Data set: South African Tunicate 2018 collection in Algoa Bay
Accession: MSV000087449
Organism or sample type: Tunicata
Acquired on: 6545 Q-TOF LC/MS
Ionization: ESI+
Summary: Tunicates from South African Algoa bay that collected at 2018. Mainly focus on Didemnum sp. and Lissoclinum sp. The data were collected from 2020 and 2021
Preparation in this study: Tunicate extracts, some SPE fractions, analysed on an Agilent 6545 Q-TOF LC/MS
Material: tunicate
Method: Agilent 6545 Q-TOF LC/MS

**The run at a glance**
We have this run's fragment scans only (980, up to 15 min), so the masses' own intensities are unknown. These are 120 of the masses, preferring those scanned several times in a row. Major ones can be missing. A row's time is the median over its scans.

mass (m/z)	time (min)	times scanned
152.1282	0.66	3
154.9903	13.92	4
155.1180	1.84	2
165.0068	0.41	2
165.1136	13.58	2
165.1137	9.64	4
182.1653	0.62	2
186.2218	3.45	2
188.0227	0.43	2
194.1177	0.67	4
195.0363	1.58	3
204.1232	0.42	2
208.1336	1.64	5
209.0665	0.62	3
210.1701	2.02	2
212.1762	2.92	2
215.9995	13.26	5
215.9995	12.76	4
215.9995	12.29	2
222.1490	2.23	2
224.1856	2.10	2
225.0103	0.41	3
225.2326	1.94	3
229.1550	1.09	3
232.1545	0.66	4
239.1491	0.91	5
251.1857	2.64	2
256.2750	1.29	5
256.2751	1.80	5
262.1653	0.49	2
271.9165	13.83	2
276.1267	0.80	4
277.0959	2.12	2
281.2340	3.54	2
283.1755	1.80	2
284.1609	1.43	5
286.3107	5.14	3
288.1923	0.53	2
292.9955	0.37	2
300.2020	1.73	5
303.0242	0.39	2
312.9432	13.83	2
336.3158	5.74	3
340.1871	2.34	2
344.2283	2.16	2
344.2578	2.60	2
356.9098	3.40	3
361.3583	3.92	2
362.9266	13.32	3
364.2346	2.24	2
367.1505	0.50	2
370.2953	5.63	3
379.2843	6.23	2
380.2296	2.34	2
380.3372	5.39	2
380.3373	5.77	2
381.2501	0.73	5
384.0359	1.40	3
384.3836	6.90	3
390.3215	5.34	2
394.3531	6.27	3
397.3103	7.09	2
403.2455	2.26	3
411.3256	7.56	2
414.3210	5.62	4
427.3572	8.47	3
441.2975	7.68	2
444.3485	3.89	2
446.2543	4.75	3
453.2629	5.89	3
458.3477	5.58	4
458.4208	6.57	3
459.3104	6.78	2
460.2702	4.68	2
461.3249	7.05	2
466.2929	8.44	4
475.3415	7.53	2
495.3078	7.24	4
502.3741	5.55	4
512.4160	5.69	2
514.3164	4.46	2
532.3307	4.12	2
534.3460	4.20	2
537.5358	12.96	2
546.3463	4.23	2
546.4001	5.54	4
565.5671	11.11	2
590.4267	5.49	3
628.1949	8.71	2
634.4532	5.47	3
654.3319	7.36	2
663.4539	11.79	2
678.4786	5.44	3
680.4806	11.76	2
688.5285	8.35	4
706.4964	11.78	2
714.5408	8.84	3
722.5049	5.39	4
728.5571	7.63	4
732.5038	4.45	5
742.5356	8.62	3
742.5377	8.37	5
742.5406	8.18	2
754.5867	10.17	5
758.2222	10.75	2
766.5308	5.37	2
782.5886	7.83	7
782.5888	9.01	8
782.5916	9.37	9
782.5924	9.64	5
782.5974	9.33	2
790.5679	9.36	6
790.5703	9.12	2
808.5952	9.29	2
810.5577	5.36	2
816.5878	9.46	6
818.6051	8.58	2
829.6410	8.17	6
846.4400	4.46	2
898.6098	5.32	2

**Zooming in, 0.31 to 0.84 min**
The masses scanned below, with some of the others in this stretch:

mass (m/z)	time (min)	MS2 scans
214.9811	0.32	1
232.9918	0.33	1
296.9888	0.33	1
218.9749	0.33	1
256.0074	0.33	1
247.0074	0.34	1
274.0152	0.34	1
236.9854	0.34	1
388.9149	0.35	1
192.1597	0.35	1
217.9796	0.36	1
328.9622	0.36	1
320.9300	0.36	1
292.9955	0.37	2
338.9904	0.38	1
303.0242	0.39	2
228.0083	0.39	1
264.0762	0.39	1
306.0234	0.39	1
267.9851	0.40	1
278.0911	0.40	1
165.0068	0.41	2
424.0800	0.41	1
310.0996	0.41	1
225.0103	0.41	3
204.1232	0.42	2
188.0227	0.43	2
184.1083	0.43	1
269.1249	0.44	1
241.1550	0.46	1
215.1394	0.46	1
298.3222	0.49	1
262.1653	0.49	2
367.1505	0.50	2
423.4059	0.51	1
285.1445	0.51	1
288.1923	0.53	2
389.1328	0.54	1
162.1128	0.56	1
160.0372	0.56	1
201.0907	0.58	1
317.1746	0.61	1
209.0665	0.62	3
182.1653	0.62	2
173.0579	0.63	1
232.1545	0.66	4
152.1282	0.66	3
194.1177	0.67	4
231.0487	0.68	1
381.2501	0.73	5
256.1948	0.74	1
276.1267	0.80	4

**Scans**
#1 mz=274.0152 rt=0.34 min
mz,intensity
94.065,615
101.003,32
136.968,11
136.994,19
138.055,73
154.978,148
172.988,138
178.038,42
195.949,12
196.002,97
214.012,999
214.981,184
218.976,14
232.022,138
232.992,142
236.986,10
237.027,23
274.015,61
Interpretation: Tentative formulas, best first: C11H9NNaO4S+, score 0.12. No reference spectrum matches.

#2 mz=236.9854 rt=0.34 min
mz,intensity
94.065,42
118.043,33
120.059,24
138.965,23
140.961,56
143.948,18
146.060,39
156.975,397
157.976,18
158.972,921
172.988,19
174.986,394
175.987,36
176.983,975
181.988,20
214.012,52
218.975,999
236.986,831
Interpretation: Reads as inorganic or metal-containing ion. Confidence 0.80.

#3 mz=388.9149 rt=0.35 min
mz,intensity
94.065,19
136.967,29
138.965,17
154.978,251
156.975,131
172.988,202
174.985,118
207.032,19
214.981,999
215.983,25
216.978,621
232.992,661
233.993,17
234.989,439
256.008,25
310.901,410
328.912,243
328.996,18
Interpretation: Reads as inorganic or metal-containing ion. Confidence 0.80.

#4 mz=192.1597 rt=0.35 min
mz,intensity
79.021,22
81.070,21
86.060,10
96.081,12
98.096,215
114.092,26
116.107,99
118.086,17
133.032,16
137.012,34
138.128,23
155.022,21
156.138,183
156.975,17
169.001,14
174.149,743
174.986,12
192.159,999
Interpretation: The precursor loses H2O (water) to 174.149, H4O2 (two waters) to 156.138. Neutral formula C9H21NO3 ([M+H]+); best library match Triisopropanolamine, SMILES CC(O)CN(CC(C)O)CC(C)O.

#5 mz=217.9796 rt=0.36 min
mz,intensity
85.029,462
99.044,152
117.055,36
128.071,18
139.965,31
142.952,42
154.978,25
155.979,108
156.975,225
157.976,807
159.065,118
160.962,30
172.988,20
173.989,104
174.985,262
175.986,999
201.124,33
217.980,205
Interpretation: Reads as inorganic or metal-containing ion. Confidence 0.80.

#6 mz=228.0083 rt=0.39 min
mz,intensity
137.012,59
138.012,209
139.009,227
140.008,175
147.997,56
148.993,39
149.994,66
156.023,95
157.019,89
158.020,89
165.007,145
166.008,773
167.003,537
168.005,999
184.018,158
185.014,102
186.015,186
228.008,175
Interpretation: Neutral losses: CO2 to 184.018. Tentative formulas, best first: C7H6N3O4S+, score 0.22. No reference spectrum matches.

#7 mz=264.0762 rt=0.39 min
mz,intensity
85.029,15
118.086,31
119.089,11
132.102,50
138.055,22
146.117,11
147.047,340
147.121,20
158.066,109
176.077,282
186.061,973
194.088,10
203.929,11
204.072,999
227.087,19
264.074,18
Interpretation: Formula: undetermined. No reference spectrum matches.

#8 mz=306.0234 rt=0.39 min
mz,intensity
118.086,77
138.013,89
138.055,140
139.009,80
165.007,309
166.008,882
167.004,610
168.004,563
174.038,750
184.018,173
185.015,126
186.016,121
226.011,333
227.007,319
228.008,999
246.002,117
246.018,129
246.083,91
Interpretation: Neutral losses: C2H4O2 to 246.002. Formula: undetermined. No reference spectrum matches.

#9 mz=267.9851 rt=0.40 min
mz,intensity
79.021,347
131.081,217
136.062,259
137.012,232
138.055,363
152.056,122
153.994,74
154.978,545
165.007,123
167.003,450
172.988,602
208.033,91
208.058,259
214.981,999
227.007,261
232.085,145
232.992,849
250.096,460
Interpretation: Formula: undetermined. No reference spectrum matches.

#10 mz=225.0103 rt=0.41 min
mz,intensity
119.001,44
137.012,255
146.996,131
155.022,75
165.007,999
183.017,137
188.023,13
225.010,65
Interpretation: Best ion formula, uncertain: C7H10KN2O2S+. Confidence 0.85.

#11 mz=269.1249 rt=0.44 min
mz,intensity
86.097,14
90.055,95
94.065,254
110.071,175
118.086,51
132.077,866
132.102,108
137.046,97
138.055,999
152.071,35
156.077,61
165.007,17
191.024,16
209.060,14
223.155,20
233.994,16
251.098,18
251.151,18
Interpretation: Best ion formula, uncertain: C11H17N4O4+. Confidence 0.73.

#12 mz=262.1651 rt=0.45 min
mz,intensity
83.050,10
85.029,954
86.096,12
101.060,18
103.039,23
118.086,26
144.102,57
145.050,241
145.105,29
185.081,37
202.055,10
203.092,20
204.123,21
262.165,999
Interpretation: Lipid: CAR 5:0;O (C12H23NO5, [M+H]+).

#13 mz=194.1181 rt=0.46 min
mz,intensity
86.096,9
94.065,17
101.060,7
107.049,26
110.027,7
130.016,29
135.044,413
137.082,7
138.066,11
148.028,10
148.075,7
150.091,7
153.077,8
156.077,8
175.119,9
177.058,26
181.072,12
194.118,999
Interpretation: Composition C11H16NO2+; not identified further. Confidence 0.91.

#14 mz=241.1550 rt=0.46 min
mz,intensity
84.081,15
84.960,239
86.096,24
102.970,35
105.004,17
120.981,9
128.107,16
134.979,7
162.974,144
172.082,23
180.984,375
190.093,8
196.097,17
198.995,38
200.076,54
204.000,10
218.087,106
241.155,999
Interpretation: Best ion formula, uncertain: C12H21N2O3+. The call may need more than this one scan.

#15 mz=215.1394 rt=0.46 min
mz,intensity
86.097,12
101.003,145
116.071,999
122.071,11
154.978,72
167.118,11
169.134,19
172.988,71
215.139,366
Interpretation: Best ion formula, uncertain: C10H19N2O3+. The call may need more than this one scan. Confidence 0.74.

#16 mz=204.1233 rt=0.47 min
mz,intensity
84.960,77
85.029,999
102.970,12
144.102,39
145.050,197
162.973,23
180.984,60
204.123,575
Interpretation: Composition C9H18NO4+; not identified further. Confidence 1.00. Likely class: Carboxylic acids and derivatives.

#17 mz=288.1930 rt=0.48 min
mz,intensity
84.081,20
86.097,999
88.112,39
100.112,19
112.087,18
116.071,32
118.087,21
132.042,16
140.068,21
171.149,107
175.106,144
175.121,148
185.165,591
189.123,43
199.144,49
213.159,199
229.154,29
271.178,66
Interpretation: C13H26N3O4+; most likely C13H25N3O4 as [M+H]+. No structure assigned. Confidence 0.97. Likely class: Polypeptides.

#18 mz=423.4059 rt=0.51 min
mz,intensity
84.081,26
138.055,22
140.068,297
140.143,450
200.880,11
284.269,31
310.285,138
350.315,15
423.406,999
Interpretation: C25H51N4O+; most likely C25H50N4O as [M+H]+. No structure assigned. Confidence 0.94.
Candidates for C25H50N4O [M+H]+, with the chance of each: 0.06 CC1(C)CC(NCCCCCCN(C=O)C2CC(C)(C)NC(C)(C)C2)CC(C)(C)N1; 0.05 2,7-bis[(2,2,6,6-tetramethylpiperidin-4-yl)amino]heptanal, CC1(C)CC(NCCCCCC(C=O)NC2CC(C)(C)NC(C)(C)C2)CC(C)(C)N1; 0.89 none of these

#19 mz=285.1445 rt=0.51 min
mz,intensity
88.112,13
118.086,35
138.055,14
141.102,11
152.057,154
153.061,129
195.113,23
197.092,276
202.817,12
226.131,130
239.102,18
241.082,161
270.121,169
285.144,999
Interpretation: Fragment formulas: 241.082 C10H13N2O5+, 197.092 C9H13N2O3+, 195.113 C10H15N2O2+. C13H20N2O5, [M+H]+: Palythene or an isomer (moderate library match). CC=CNC1=C(OC)C(=NCC(=O)O)CC(O)(CO)C1 Could also be CCC=NC1=C(OC)C(=NCC(=O)O)CC(O)(CO)C1. (Organic acids and derivatives > Carboxylic acids and derivatives)

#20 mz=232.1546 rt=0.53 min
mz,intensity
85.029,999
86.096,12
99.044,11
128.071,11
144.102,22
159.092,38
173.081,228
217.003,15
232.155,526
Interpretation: [M+H]+ of CAR 4:0, C11H21NO4 (rule-based lipid annotation).

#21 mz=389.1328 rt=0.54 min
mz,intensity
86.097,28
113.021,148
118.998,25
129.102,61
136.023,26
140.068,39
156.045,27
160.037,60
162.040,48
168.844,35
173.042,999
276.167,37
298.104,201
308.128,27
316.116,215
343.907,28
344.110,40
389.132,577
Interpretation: C17H22N2NaO7+; most likely C17H22N2O7 as [M+Na]+. No structure assigned. Confidence 0.92.
Candidates for C17H22N2O7 [M+Na]+, with the chance of each: 0.49 O=C(O)C1Cc2c([nH]c3ccccc23)C(C(O)C(O)C(O)C(O)CO)N1; 0.15 Tryptophan 2-C-mannoside, NC(Cc1c(C2OC(CO)C(O)C(O)C2O)[nH]c2ccccc12)C(=O)O; 0.04 CCC(O)C(O)(O)C(O)(O)C1NC(C(=O)O)Cc2c1[nH]c1ccccc21; 0.32 none of these

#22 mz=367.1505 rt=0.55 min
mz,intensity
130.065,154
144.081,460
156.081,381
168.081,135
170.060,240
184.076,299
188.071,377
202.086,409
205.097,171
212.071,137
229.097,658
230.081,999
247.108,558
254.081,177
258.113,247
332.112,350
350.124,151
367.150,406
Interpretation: Elutes with scan 21, and together they fit one molecule, C17H22N2O7, as [M+Na]+ there and [M+H]+ here. Neutral losses: NH3 to 350.124, H2O + NH3 to 332.112, C6H10O5 to 205.097. [M+H]+ of C17H22N2O7; probably 1-beta-D-Glucopyranosyl-L-tryptophan, NC(Cc1cn(C2OC(CO)C(O)C(O)C2O)c2ccccc12)C(=O)O or a near isomer. Confidence 0.75.

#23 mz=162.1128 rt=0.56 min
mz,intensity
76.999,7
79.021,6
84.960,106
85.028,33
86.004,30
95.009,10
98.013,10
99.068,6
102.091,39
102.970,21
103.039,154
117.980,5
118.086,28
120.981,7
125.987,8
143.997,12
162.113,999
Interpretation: Assigned product ions: 103.039 C4H7O3+, 102.091 C5H12NO+. Composition C7H16NO3+; not identified further. Confidence 1.00. Likely class: Organonitrogen compounds.

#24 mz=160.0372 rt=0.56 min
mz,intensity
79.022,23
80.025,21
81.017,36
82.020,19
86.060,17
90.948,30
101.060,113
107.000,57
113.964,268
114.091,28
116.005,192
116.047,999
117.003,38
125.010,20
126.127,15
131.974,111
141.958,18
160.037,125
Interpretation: Neutral losses: CO2 to 116.047. Formula: undetermined. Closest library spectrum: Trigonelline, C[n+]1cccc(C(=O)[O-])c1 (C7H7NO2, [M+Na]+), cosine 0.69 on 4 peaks; too weak to name it.

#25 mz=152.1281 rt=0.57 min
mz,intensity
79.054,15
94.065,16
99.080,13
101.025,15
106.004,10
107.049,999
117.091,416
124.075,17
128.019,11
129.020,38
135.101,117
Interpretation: Neutral losses: NH3 to 135.101, H2O + NH3 to 117.091. Fragments: 135.101 C6H15O3+, 117.091 C6H13O2+. C6H18NO3+; most likely C6H14O3 as [M+NH4]+. No structure assigned. Some main peaks are unassigned, so the spectrum may be mixed.

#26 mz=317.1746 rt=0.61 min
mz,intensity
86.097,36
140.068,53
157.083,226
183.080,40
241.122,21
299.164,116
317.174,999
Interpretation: Neutral losses: H2O to 299.164. Low-mass fragments fit 86.097 C5H12N+. Commonly read as 86.097 (leucine or isoleucine immonium), though other structures fit. Formula: undetermined. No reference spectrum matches.

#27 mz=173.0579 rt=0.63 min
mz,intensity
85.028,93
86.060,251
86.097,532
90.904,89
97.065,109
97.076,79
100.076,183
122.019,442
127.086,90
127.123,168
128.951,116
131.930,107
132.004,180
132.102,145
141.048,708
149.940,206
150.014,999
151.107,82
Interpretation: Appears at about the same time as scan 25, and together they fit one molecule, C6H14O3, as [M+NH4]+ there and [M+K]+ here. Without that clue: Low-mass fragments fit 97.076 C5H9N2+, 85.028 C4H5O2+. Formula: undetermined. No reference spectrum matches.

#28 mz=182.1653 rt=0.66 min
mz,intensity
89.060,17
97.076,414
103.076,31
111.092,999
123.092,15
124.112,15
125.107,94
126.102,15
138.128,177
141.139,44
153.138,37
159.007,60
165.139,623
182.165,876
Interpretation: C10H20N3+; most likely C10H19N3 as [M+H]+. No structure assigned. Confidence 0.81.

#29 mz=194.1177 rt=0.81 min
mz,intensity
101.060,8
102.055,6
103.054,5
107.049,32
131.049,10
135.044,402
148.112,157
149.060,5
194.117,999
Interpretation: C11H16NO2+; most likely C11H15NO2 as [M+H]+. No structure assigned. Confidence 0.83.
Candidates for C11H15NO2 [M+H]+, with the chance of each: 0.13 2-phenyl-2-(propylamino)acetic acid, CCCNC(C(=O)O)c1ccccc1; 0.07 2-phenyl-2-(trimethylazaniumyl)acetate, C[N+](C)(C)C(C(=O)[O-])c1ccccc1; 0.80 none of these

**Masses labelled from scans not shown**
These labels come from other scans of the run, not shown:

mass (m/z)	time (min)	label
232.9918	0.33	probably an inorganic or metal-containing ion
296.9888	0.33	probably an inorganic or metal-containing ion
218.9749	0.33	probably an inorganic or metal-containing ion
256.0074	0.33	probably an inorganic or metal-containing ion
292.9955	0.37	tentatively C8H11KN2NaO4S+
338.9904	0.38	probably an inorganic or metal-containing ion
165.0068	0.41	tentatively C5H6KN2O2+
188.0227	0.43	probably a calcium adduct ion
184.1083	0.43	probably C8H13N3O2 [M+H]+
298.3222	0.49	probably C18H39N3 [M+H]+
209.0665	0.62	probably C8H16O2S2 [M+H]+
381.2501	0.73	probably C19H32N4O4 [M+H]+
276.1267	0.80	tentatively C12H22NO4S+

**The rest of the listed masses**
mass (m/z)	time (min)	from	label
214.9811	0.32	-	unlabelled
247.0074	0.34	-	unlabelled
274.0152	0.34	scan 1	unlabelled
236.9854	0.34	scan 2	probably an inorganic or metal-containing ion
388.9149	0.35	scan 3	probably an inorganic or metal-containing ion
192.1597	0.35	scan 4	putatively Triisopropanolamine, C9H21NO3 [M+H]+, usually a lab contaminant
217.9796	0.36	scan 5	probably an inorganic or metal-containing ion
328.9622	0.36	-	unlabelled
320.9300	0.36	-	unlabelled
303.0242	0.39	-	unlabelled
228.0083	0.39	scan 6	unlabelled
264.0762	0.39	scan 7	unlabelled
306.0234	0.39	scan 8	unlabelled
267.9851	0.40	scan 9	unlabelled
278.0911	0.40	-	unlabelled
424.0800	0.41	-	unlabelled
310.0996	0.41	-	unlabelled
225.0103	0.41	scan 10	tentatively C7H10KN2O2S+
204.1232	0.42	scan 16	C9H18NO4+
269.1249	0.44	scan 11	tentatively C11H17N4O4+
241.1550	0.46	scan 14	tentatively C12H21N2O3+
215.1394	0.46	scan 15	tentatively C10H19N2O3+
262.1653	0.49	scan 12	CAR 5:0;O, C12H23NO5 [M+H]+
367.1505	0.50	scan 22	likely 1-beta-D-Glucopyranosyl-L-tryptophan or an isomer, C17H22N2O7 [M+H]+
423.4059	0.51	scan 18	probably C25H50N4O [M+H]+
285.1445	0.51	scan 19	tentatively Palythene or an isomer, C13H20N2O5 [M+H]+
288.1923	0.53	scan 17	probably C13H25N3O4 [M+H]+
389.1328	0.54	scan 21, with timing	probably [M+Na]+ of the molecule that gives 367.1505 (likely 1-beta-D-Glucopyranosyl-L-tryptophan or an isomer)
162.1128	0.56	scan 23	C7H16NO3+
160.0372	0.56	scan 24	unlabelled
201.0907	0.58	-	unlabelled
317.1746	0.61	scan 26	unlabelled
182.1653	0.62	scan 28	probably C10H19N3 [M+H]+
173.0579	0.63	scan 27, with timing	probably [M+K]+ of the molecule that gives 152.1282 (C6H14O3)
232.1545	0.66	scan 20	CAR 4:0, C11H21NO4 [M+H]+
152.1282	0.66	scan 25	probably C6H14O3 [M+NH4]+ (the spectrum may be mixed)
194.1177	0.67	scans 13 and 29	probably C11H15NO2 [M+H]+
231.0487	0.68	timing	probably [M+Na]+ of the molecule that gives 209.0665 (C8H16O2S2)
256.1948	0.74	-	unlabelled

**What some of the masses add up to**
- At 0.50 min, 2 masses probably come from one molecule, likely 1-beta-D-Glucopyranosyl-L-tryptophan or an isomer (C17H22N2O7): 367.1505 [M+H]+ and 389.1328 [M+Na]+.
- At 0.62 min, 2 masses probably come from one molecule, C8H16O2S2: 209.0665 [M+H]+ and 231.0487 [M+Na]+.
- At 0.66 min, 2 masses probably come from one molecule, C6H14O3: 152.1282 [M+NH4]+ and 173.0579 [M+K]+.